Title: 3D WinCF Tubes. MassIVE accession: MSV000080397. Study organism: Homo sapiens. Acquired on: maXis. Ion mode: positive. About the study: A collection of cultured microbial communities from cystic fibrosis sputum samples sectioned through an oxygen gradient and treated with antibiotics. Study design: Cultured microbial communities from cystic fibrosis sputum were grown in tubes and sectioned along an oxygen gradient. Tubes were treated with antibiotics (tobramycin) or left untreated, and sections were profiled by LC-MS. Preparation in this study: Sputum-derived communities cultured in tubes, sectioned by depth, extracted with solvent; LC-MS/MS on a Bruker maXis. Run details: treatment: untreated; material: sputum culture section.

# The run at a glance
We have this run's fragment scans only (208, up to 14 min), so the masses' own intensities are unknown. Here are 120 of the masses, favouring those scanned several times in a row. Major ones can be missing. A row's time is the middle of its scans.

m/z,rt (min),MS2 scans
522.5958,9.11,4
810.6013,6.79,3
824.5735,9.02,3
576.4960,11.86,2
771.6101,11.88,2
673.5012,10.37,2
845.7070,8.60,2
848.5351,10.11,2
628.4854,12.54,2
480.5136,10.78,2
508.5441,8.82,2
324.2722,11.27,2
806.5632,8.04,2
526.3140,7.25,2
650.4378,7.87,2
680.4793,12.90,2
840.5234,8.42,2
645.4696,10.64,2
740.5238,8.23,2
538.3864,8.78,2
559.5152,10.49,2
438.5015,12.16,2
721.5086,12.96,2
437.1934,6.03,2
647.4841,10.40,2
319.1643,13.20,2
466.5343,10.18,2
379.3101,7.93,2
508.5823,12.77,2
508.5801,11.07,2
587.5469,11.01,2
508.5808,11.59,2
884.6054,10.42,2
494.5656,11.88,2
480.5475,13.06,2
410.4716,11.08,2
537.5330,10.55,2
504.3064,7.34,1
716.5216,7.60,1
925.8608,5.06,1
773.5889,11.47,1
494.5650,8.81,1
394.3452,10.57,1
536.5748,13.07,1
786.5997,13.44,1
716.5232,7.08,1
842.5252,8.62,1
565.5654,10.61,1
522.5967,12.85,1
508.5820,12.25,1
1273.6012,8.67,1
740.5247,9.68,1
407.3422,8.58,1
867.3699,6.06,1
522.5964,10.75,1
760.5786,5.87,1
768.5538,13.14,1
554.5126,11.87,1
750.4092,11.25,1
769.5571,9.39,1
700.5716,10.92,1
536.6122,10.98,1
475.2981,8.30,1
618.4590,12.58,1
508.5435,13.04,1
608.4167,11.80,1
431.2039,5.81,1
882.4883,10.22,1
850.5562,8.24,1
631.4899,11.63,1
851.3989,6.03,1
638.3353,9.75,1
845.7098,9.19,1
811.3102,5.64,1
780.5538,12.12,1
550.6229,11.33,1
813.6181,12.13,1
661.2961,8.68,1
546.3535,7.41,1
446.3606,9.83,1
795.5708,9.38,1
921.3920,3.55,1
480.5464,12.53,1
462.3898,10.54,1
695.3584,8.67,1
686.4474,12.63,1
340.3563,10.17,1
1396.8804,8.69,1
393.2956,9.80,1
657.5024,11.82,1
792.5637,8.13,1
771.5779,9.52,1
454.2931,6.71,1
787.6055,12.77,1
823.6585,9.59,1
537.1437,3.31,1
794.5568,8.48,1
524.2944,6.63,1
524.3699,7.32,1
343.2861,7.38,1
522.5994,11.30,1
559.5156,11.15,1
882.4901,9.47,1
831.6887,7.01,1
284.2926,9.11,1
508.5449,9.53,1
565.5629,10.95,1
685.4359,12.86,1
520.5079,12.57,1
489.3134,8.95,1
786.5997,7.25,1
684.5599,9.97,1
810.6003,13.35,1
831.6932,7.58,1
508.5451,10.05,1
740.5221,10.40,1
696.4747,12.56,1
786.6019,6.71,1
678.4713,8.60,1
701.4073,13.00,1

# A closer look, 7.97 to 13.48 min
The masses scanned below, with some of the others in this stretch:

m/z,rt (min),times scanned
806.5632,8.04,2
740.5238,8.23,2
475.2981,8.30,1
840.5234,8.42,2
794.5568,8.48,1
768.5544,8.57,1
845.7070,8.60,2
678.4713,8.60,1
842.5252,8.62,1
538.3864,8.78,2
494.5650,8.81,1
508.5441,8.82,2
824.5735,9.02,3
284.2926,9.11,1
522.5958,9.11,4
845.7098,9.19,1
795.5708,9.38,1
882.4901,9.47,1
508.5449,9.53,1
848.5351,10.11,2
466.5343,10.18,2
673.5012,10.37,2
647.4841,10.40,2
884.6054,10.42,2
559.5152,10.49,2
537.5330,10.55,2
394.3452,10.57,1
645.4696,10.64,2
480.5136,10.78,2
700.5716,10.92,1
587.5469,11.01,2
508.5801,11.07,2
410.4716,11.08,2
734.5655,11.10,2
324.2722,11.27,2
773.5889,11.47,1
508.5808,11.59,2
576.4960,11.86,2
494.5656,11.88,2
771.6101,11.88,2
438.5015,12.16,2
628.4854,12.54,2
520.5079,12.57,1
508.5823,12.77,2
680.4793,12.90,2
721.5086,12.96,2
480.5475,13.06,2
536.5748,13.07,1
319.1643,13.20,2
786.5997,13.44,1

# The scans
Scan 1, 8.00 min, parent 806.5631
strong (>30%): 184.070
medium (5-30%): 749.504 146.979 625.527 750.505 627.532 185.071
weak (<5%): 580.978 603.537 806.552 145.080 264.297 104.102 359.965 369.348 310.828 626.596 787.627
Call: The ion is C46H81NO8P+. This scan alone may not settle the call.

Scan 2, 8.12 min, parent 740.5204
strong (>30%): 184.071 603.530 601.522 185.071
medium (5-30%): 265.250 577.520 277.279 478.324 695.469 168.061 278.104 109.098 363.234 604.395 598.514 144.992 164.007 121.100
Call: Tentative composition C41H75NO8P+. Likely class: Glycerophospholipids.
Peaks:
m/z 121.100 C9H13+
m/z 265.250 C18H33O+
m/z 278.104 C14H16NO5+
m/z 478.324 C24H49NO6P+
m/z 601.522 C39H69O4+
m/z 603.530 C39H71O4+
m/z 604.395 C31H59NO8P+

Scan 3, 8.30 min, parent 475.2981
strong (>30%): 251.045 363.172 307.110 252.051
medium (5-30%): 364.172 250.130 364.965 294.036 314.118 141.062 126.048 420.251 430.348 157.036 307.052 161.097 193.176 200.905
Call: C28H44O4P+; most likely C28H43O4P as [M+H]+. No structure assigned. Likely class: Organic phosphoric acids and derivatives.
Possible structures for C28H43O4P [M+H]+ (probability):
bis(4-tert-butylphenyl) 2-ethylhexyl phosphate, CCCCC(CC)COP(=O)(Oc1ccc(C(C)(C)C)cc1)Oc1ccc(C(C)(C)C)cc1: 29%
CC(C)(C)CC(C)(C)c1ccc(OP(=O)(O)Oc2ccc(C(C)(C)CC(C)(C)C)cc2)cc1: 25%
bis(2,4-ditert-butylphenyl) hydrogen phosphate, CC(C)(C)c1ccc(OP(=O)(O)Oc2ccc(C(C)(C)C)cc2C(C)(C)C)c(C(C)(C)C)c1: 4%
not listed: 42%
Peaks:
m/z 251.045 C12H12O4P+
m/z 307.110 C16H20O4P+
m/z 363.172 C20H28O4P+

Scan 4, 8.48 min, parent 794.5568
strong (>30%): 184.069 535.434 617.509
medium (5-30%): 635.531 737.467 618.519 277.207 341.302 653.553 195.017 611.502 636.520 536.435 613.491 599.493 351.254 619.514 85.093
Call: Precursor loses C6H8O6 to 618.519. No formula scored well. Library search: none.

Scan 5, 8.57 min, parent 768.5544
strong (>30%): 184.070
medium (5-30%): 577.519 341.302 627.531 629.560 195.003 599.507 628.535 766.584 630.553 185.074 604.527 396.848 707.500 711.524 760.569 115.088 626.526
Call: Tentative composition C43H79NO8P+.

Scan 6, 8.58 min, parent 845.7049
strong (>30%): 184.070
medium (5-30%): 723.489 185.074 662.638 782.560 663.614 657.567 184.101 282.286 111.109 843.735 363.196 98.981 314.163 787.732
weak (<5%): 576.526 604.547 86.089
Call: Tentative composition C48H98N2O7P+. This scan alone may not settle the call.

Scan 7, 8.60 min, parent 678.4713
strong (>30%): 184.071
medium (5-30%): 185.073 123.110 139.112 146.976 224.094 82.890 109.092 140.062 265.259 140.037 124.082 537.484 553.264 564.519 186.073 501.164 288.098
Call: Tentative composition C35H69NO9P+. Likely class: Glycerophospholipids.
Peaks:
m/z 139.112 C9H15O+
m/z 288.098 C12H19NO5P+
m/z 537.484 C34H65O4+

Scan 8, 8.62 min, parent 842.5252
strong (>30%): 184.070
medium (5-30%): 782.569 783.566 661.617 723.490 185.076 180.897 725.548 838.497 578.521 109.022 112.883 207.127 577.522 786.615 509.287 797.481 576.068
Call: Tentative composition C48H77NO9P+. This scan alone may not settle the call.

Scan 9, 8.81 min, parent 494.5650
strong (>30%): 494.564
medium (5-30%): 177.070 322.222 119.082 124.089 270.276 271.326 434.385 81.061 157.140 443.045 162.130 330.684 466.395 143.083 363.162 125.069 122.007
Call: Tentative composition C34H72N+. This scan alone may not settle the call. Much of the strong signal is not assigned to this ion.

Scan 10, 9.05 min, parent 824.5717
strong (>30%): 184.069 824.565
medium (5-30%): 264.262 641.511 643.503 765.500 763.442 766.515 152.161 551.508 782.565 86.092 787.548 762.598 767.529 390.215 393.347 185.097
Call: Tentative composition C46H83NO9P+. This scan alone may not settle the call.
Peaks:
m/z 765.500 C43H74O9P+
m/z 782.565 C44H81NO8P+

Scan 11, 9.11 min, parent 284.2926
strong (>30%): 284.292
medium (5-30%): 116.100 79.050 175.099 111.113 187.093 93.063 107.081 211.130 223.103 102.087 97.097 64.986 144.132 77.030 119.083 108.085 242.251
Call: Tentative composition C18H38NO+. This scan alone may not settle the call. Much of the strong signal is not assigned to this ion.

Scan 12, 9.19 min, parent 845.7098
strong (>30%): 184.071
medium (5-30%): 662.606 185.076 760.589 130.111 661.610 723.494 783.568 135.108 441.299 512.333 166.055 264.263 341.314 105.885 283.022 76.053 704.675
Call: Probably PC O-40:2, C48H94NO7P, as [M+NH4]+.
Peaks:
m/z 341.314 C20H41N2O2+
m/z 662.606 C42H80NO4+

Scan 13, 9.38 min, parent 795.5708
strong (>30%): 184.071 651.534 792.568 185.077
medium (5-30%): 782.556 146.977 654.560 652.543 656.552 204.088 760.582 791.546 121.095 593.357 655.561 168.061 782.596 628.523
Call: Tentative composition C45H81NO8P+. The selected precursor is its M+1 isotope peak.

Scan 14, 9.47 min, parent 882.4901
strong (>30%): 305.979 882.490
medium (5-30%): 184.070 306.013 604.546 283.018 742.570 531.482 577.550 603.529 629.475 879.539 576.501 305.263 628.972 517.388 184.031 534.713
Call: No formula scored well. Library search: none.

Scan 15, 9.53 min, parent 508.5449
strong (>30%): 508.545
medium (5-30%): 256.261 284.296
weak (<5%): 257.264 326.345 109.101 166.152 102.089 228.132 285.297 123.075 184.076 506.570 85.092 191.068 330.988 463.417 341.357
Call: Tentative composition C34H70NO+.

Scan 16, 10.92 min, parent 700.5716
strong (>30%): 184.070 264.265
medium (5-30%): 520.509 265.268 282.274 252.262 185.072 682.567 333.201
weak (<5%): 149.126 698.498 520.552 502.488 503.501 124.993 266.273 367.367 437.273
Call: hexosylceramide; HexCer 18:1;O2/16:0; C40H77NO8; [M+H]+. Double-bond positions are not determined.
Peaks:
m/z 264.265 C18H34N+
m/z 520.509 C34H66NO2+

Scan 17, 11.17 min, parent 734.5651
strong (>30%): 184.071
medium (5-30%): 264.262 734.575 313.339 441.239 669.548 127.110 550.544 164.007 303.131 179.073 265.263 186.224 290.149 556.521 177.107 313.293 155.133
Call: Lipid: PC 32:0 (C40H80NO8P, [M+H]+). Sum composition; the individual chains are not resolved.
Peaks:
m/z 290.149 C13H25NO4P+
m/z 734.575 C40H81NO8P+ (precursor)

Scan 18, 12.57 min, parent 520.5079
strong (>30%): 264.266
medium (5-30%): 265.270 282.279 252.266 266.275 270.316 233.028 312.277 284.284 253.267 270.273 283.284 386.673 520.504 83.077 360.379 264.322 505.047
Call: Cer 18:1;O2/16:0, C34H67NO3, [M+H-H2O]+; ceramide by its class-specific fragments.
Peaks:
m/z 252.266 C17H34N+
m/z 264.266 C18H34N+
m/z 270.316 C18H40N+
m/z 282.279 C18H36NO+
m/z 520.504 C34H66NO2+ (precursor)

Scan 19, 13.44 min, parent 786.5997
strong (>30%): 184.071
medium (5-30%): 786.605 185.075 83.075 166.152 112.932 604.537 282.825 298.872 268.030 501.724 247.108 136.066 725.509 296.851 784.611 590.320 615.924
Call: PC 36:2, C44H84NO8P, [M+H]+; phosphatidylcholine by its class-specific fragments. Sum composition; the individual chains are not resolved.
Peaks:
m/z 247.108 C11H20O4P+
m/z 604.537 C35H75NO4P+
m/z 786.605 C44H85NO8P+ (precursor)

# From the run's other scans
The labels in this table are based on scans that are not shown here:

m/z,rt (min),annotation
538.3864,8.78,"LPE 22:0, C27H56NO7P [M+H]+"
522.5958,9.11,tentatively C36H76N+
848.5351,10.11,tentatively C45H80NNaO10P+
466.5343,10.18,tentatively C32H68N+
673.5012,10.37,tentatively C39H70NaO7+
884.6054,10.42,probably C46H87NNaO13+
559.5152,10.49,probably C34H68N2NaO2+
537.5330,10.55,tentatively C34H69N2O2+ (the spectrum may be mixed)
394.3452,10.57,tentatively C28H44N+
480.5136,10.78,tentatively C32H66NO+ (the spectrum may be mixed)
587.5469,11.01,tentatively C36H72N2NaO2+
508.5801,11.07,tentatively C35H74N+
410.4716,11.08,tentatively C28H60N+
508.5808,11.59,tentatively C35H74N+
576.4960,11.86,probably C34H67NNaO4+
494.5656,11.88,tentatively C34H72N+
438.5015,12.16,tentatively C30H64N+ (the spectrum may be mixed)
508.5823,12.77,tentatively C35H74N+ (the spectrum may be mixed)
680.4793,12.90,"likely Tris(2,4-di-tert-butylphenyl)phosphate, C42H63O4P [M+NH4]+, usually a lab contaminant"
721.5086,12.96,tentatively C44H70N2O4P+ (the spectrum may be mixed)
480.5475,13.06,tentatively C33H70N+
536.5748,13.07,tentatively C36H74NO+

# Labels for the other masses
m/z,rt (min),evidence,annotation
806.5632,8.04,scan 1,probably C46H81NO8P+
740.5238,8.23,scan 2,tentatively C41H75NO8P+
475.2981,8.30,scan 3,probably C28H43O4P [M+H]+
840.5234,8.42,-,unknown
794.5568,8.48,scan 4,unknown
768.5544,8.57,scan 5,tentatively C43H79NO8P+
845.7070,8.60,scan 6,tentatively C48H98N2O7P+
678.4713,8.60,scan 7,tentatively C35H69NO9P+
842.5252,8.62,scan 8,tentatively C48H77NO9P+
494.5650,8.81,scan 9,tentatively C34H72N+ (the spectrum may be mixed)
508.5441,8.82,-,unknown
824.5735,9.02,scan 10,tentatively C46H83NO9P+
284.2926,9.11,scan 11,tentatively C18H38NO+ (the spectrum may be mixed)
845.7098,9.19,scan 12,"likely PC O-40:2, C48H94NO7P [M+NH4]+"
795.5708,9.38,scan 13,perhaps an isotope peak of C45H81NO8P+
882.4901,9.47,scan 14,unknown
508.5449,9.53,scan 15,tentatively C34H70NO+
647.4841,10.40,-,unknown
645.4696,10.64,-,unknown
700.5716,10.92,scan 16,"HexCer 18:1;O2/16:0, C40H77NO8 [M+H]+"
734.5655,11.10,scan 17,"PC 32:0, C40H80NO8P [M+H]+"
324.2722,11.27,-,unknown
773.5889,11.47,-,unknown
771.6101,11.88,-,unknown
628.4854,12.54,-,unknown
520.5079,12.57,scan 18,"Cer 18:1;O2/16:0, C34H67NO3 [M+H-H2O]+"
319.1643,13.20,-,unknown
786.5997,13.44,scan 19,"PC 36:2, C44H84NO8P [M+H]+"